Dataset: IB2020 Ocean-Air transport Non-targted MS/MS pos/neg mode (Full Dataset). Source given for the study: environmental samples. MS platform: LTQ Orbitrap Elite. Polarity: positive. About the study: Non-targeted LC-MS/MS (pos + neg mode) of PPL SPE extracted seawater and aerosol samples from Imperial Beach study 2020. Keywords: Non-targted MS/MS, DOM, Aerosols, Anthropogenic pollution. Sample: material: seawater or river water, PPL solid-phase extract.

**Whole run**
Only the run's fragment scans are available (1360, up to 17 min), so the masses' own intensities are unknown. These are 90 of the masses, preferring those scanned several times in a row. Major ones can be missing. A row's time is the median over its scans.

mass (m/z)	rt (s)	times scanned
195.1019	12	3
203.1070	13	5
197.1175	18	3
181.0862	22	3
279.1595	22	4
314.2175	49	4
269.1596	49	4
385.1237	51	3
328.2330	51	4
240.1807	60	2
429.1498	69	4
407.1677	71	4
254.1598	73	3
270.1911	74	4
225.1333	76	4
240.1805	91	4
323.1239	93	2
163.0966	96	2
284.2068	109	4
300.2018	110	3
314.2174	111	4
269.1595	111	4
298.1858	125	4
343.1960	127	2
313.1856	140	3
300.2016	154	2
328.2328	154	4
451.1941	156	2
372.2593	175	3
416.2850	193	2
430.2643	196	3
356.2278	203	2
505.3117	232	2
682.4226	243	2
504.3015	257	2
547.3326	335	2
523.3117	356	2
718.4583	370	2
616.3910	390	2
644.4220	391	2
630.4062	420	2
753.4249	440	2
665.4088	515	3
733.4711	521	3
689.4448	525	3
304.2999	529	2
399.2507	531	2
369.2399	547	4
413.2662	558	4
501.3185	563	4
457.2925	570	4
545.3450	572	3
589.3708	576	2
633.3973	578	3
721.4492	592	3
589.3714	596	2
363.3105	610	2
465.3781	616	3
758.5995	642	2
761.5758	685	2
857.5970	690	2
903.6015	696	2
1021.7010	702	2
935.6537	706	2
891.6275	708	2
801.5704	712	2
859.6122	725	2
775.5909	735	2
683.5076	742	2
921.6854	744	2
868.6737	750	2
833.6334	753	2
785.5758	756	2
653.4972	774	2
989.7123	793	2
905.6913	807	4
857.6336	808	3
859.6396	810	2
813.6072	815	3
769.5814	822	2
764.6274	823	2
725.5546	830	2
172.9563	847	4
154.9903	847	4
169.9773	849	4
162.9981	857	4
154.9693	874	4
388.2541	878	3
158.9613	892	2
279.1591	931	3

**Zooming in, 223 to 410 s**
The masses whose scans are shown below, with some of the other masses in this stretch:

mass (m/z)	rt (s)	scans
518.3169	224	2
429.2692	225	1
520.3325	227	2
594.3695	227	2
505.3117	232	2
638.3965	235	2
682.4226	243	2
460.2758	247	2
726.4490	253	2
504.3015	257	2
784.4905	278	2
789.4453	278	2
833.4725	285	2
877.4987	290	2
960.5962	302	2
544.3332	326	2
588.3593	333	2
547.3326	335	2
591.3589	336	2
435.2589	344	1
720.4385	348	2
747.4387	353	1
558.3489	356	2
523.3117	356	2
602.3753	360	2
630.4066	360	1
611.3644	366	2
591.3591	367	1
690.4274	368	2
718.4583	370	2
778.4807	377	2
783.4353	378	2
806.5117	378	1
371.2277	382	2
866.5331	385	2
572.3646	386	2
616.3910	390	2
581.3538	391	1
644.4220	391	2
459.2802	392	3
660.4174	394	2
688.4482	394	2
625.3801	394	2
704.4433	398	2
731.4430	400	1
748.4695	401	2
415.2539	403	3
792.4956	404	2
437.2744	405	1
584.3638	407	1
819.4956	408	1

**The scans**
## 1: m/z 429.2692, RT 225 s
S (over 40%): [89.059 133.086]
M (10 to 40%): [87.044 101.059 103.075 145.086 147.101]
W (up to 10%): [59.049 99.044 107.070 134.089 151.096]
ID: C19H41O10+; most likely C19H40O10 as [M+H]+. No structure assigned.
Ranked candidates for C19H40O10 [M+H]+:
  nonaethylene glycol monomethyl ether, COCCOCCOCCOCCOCCOCCOCCOCCOCCO 0.11
  other 0.89
Peak formulas, by exact mass:
  m/z 151.096 C6H15O4+
  m/z 147.101 C7H15O3+
  m/z 145.086 C7H13O3+
  m/z 107.070 C4H11O3+
  m/z 103.075 C5H11O2+
  m/z 101.059 C5H9O2+
  m/z 99.044 C5H7O2+
  m/z 89.059 C4H9O2+
  m/z 87.044 C4H7O2+
  m/z 59.049 C3H7O+

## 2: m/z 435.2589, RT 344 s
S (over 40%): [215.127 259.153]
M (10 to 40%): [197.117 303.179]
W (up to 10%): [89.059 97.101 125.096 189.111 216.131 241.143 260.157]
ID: C21H39O9+; most likely C21H38O9 as [M+H]+. No structure assigned.
Ranked candidates for C21H38O9 [M+H]+:
  O=C1CCCCCCCC(=O)OCCOCCOCCOCCOCCOCCO1 (in silico) 0.17
  other 0.83
Peak formulas, by exact mass:
  m/z 303.179 C15H27O6+ (C6H12O3 lost)
  m/z 259.153 C13H23O5+ (C8H16O4 lost)
  m/z 241.143 C13H21O4+ (C8H18O5 lost)
  m/z 215.127 C11H19O4+
  m/z 197.117 C11H17O3+
  m/z 189.111 C9H17O4+
  m/z 125.096 C8H13O+
  m/z 97.101 C7H13+
  m/z 89.059 C4H9O2+

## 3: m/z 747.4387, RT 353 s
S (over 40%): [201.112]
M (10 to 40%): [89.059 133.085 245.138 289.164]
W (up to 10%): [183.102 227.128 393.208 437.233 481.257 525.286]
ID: Ion formula probably C34H67O17+.
Ranked candidates for C34H66O17 [M+H]+:
  O=C(O)CCCCCCC(=O)OCCOCCOCCOCCOCCOCCOCCOCCOCCOCCOCCOCCOCCO (in silico) 0.13
  other 0.87
Peak formulas, by exact mass:
  m/z 289.164 C14H25O6+
  m/z 245.138 C12H21O5+
  m/z 201.112 C10H17O4+
  m/z 183.102 C10H15O3+
  m/z 89.059 C4H9O2+

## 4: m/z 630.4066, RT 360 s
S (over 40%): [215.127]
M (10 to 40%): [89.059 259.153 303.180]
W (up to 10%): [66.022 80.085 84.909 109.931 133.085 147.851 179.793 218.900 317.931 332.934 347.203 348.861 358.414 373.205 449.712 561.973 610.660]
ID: Ion formula probably C29H60NO13+. This spectrum alone may not be enough to confirm it.
Peak formulas, by exact mass:
  m/z 373.205 C15H33O10+
  m/z 259.153 C13H23O5+
  m/z 215.127 C11H19O4+
  m/z 89.059 C4H9O2+

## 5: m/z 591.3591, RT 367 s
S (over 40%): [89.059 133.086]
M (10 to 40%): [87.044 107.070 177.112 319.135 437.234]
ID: Likely HO-PEG13-OH, OCCOCCOCCOCCOCCOCCOCCOCCOCCOCCOCCOCCOCCO or a close isomer (C26H54O14, [M+H]+).
Ranked candidates for C26H54O14 [M+H]+:
  HO-PEG13-OH, OCCOCCOCCOCCOCCOCCOCCOCCOCCOCCOCCOCCOCCO 0.48
  other 0.52
Peak formulas, by exact mass:
  m/z 107.070 C4H11O3+
  m/z 89.059 C4H9O2+
  m/z 87.044 C4H7O2+

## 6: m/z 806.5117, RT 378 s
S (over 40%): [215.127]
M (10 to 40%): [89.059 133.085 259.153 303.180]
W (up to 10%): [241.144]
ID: Ion formula probably C37H76NO17+.
Peak formulas, by exact mass:
  m/z 303.180 C15H27O6+
  m/z 259.153 C13H23O5+
  m/z 215.127 C11H19O4+
  m/z 89.059 C4H9O2+

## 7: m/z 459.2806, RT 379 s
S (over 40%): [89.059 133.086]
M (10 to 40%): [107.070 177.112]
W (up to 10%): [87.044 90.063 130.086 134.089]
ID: Likely decaethylene glycol, OCCOCCOCCOCCOCCOCCOCCOCCOCCOCCO (C20H42O11, [M+H]+). Class: Organooxygen compounds.
Ranked candidates for C20H42O11 [M+H]+:
  decaethylene glycol, OCCOCCOCCOCCOCCOCCOCCOCCOCCOCCO 0.71
  other 0.29
Peak formulas, by exact mass:
  m/z 107.070 C4H11O3+ from *OCCOCCO
  m/z 89.059 C4H9O2+ from *CCOCCO
  m/z 87.044 C4H7O2+

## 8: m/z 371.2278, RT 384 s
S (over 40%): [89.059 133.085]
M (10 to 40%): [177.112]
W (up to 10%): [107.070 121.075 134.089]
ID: [M+H]+ of C16H34O9; best candidate, uncertain: Octaethylene glycol, OCCOCCOCCOCCOCCOCCOCCOCCO.
Ranked candidates for C16H34O9 [M+H]+:
  Octaethylene glycol, OCCOCCOCCOCCOCCOCCOCCOCCO 0.57
  other 0.43
Peak formulas, by exact mass:
  m/z 107.070 C4H11O3+
  m/z 89.059 C4H9O2+

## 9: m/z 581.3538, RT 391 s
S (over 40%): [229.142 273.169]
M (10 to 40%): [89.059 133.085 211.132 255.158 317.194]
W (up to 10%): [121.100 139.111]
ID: Ion formula probably C28H53O12+.
Peak formulas, by exact mass:
  m/z 317.194 C16H29O6+
  m/z 273.169 C14H25O5+
  m/z 255.158 C14H23O4+
  m/z 229.142 C12H21O4+
  m/z 211.132 C12H19O3+
  m/z 139.111 C9H15O+
  m/z 121.100 C9H13+
  m/z 89.059 C4H9O2+

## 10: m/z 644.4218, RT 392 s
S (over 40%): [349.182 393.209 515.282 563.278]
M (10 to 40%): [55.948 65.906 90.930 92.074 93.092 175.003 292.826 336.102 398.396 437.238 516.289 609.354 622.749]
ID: The ion is C30H62NO13+. A better scan would help confirm this.

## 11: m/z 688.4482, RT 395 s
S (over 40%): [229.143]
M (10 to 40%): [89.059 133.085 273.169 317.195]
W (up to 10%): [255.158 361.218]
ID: C32H66NO14+; most likely C32H62O14 as [M+NH4]+. No structure assigned. Class: Fatty Acyls.
Peak formulas, by exact mass:
  m/z 317.195 C16H29O6+
  m/z 273.169 C14H25O5+
  m/z 255.158 C14H23O4+
  m/z 229.143 C12H21O4+
  m/z 89.059 C4H9O2+

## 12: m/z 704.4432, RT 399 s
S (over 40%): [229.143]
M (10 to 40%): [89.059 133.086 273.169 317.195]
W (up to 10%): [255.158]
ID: C32H66NO15+; most likely C32H62O15 as [M+NH4]+. No structure assigned.
Ranked candidates for C32H62O15 [M+NH4]+:
  O=C(O)CCCCCCCCC(=O)OCCOCCOCCOCCOCCOCCOCCOCCOCCOCCOCCO (in silico) 0.12
  O=C(CCCCCCCCC(=O)OCCOCCOCCOCCOCCOCCO)OCCOCCOCCOCCOCCO (in silico) 0.04
  other 0.84
Peak formulas, by exact mass:
  m/z 317.195 C16H29O6+
  m/z 273.169 C14H25O5+
  m/z 255.158 C14H23O4+
  m/z 229.143 C12H21O4+
  m/z 89.059 C4H9O2+

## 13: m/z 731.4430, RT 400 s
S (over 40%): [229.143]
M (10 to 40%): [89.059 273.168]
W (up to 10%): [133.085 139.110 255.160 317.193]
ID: The ion is C34H67O16+. Another ion of the same compound would help confirm this.
Peak formulas, by exact mass:
  m/z 273.168 C14H25O5+
  m/z 229.143 C12H21O4+
  m/z 139.110 C9H15O+
  m/z 89.059 C4H9O2+

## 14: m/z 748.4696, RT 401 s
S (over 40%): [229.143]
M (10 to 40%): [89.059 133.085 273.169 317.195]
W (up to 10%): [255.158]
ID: C34H70NO16+; most likely C34H66O16 as [M+NH4]+. No structure assigned.
Ranked candidates for C34H66O16 [M+NH4]+:
  O=C(O)CCCCCCCCC(=O)OCCOCCOCCOCCOCCOCCOCCOCCOCCOCCOCCOCCO (in silico) 0.09
  O=C(CCCCCCCCC(=O)OCCOCCOCCOCCOCCOCCO)OCCOCCOCCOCCOCCOCCO (in silico) 0.07
  other 0.84
Peak formulas, by exact mass:
  m/z 317.195 C16H29O6+
  m/z 273.169 C14H25O5+
  m/z 255.158 C14H23O4+
  m/z 229.143 C12H21O4+
  m/z 89.059 C4H9O2+

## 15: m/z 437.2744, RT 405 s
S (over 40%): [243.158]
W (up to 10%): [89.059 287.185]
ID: Level 4: C21H40O9 | [M+H]+.
Peak formulas, by exact mass:
  m/z 287.185 C15H27O5+ (C6H14O4 lost)
  m/z 243.158 C13H23O4+ (C8H18O5 lost)
  m/z 89.059 C4H9O2+

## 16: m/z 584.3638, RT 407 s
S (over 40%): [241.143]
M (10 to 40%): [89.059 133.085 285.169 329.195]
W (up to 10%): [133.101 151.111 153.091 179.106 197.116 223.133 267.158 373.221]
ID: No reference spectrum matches. No confident formula. Fragments with one fitting formula: 153.091 C9H13O2+, 151.111 C10H15O+, 89.059 C4H9O2+. Commonly read as 89.059 (polyethylene glycol unit), though other structures fit.

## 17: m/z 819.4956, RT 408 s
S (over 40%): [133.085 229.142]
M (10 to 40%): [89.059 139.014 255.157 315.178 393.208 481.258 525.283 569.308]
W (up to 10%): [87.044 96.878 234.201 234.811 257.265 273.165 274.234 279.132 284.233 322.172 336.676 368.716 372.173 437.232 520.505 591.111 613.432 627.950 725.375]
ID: Ion formula probably C38H75O18+. Another ion of the same compound would help confirm this.
Peak formulas, by exact mass:
  m/z 437.232 C27H33O5+
  m/z 255.157 C14H23O4+
  m/z 229.142 C12H21O4+
  m/z 89.059 C4H9O2+
  m/z 87.044 C4H7O2+

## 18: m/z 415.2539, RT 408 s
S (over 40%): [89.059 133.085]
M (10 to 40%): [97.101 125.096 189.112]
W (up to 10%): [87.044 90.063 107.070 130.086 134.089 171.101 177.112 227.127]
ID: [M+H]+ of C18H38O10; best candidate, uncertain: Nonaethylene glycol, OCCOCCOCCOCCOCCOCCOCCOCCOCCO.
Ranked candidates for C18H38O10 [M+H]+:
  Nonaethylene glycol, OCCOCCOCCOCCOCCOCCOCCOCCOCCO 0.57
  other 0.43
Peak formulas, by exact mass:
  m/z 227.127 C12H19O4+
  m/z 189.112 C9H17O4+
  m/z 171.101 C9H15O3+
  m/z 125.096 C8H13O+
  m/z 107.070 C4H11O3+
  m/z 97.101 C7H13+
  m/z 89.059 C4H9O2+
  m/z 87.044 C4H7O2+

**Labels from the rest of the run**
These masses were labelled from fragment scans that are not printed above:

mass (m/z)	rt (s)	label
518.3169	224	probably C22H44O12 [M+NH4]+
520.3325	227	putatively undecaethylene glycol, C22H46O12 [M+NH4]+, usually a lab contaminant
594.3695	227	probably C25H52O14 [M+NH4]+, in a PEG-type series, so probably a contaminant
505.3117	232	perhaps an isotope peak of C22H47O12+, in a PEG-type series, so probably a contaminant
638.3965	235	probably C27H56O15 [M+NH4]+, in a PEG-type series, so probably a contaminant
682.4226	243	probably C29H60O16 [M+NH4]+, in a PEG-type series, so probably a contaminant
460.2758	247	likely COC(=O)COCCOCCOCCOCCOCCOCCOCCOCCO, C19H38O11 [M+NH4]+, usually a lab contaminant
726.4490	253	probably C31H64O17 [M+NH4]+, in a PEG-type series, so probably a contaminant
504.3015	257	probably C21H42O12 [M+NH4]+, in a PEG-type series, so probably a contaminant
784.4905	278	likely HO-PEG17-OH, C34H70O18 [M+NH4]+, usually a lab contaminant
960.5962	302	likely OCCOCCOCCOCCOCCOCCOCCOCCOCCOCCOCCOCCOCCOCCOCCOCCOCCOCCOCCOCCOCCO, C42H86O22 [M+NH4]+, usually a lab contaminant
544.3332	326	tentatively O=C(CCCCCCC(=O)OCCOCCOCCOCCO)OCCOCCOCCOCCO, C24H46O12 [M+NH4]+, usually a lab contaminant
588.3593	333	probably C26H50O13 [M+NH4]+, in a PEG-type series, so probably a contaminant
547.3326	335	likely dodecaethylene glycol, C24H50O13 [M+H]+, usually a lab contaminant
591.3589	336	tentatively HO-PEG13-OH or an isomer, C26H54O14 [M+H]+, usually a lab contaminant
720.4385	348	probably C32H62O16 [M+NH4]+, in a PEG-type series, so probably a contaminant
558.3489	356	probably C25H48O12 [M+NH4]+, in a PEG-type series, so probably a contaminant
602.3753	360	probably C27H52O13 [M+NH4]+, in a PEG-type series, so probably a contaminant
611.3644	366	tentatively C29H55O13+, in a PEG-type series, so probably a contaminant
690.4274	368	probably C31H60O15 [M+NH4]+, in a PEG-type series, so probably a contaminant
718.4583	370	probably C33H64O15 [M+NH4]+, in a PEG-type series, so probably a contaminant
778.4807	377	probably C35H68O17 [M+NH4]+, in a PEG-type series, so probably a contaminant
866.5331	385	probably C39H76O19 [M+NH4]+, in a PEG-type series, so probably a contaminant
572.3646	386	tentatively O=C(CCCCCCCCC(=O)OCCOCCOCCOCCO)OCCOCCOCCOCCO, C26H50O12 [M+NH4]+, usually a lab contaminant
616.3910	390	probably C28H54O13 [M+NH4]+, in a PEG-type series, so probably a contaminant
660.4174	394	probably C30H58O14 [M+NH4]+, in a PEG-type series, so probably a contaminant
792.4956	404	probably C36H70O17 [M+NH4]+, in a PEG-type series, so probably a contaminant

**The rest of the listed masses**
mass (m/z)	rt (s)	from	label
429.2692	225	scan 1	probably C19H40O10 [M+H]+
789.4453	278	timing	probably [M+Na]+ of the molecule that gives 784.4905 (likely HO-PEG17-OH), usually a lab contaminant
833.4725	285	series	probably a PEG-type polymer or detergent, in a series with steps of C2H4O
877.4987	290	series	probably a PEG-type polymer or detergent, in a series with steps of C2H4O
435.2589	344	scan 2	probably C21H38O9 [M+H]+, in a PEG-type series, so probably a contaminant
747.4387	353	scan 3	tentatively C34H67O17+
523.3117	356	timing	probably [M+H-H2O]+ of the molecule that gives 558.3489 (C25H48O12), in a PEG-type series, so probably a contaminant
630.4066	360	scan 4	tentatively C29H60NO13+, in a PEG-type series, so probably a contaminant
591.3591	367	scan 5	likely HO-PEG13-OH or an isomer, C26H54O14 [M+H]+, usually a lab contaminant
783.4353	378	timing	probably [M+Na]+ of the molecule that gives 778.4807 (C35H68O17), in a PEG-type series, so probably a contaminant
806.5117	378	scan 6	tentatively C37H76NO17+, in a PEG-type series, so probably a contaminant
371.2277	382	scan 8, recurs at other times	tentatively Octaethylene glycol, C16H34O9 [M+H]+, usually a lab contaminant (perhaps background, or a peak's tail)
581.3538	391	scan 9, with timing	probably [M+H-H2O]+ of the molecule that gives 616.3910 (C28H54O13), in a PEG-type series, so probably a contaminant
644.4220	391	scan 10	probably C30H62NO13+
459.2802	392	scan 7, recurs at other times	likely decaethylene glycol, C20H42O11 [M+H]+, usually a lab contaminant (perhaps background, or a peak's tail)
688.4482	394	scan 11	probably C32H62O14 [M+NH4]+
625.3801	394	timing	probably [M+H-H2O]+ of the molecule that gives 660.4174 (C30H58O14), in a PEG-type series, so probably a contaminant
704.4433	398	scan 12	probably C32H62O15 [M+NH4]+, in a PEG-type series, so probably a contaminant
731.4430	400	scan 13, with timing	probably [M+H]+ of the molecule that gives 748.4695 (C34H66O16), in a PEG-type series, so probably a contaminant
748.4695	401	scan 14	probably C34H66O16 [M+NH4]+, in a PEG-type series, so probably a contaminant
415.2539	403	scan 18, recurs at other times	tentatively Nonaethylene glycol, C18H38O10 [M+H]+, usually a lab contaminant (perhaps background, or a peak's tail)
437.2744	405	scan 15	probably C21H40O9 [M+H]+
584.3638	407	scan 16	unlabelled
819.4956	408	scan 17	tentatively C38H75O18+

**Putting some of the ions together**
- At 278 s, 2 masses probably come from one molecule, likely HO-PEG17-OH (C34H70O18), usually a lab contaminant: 784.4905 [M+NH4]+ and 789.4453 [M+Na]+.
- At 356 s, 2 masses probably come from one molecule, C25H48O12, in a PEG-type series, so probably a contaminant: 558.3489 [M+NH4]+ and 523.3117 [M+H-H2O]+.
- At 377 s, 2 masses probably come from one molecule, C35H68O17, in a PEG-type series, so probably a contaminant: 778.4807 [M+NH4]+ and 783.4353 [M+Na]+.
- At 390 s, 2 masses probably come from one molecule, C28H54O13, in a PEG-type series, so probably a contaminant: 616.3910 [M+NH4]+ and 581.3538 [M+H-H2O]+.
- At 394 s, 2 masses probably come from one molecule, C30H58O14, in a PEG-type series, so probably a contaminant: 660.4174 [M+NH4]+ and 625.3801 [M+H-H2O]+.
- At 401 s, 2 masses probably come from one molecule, C34H66O16, in a PEG-type series, so probably a contaminant: 748.4695 [M+NH4]+ and 731.4430 [M+H]+.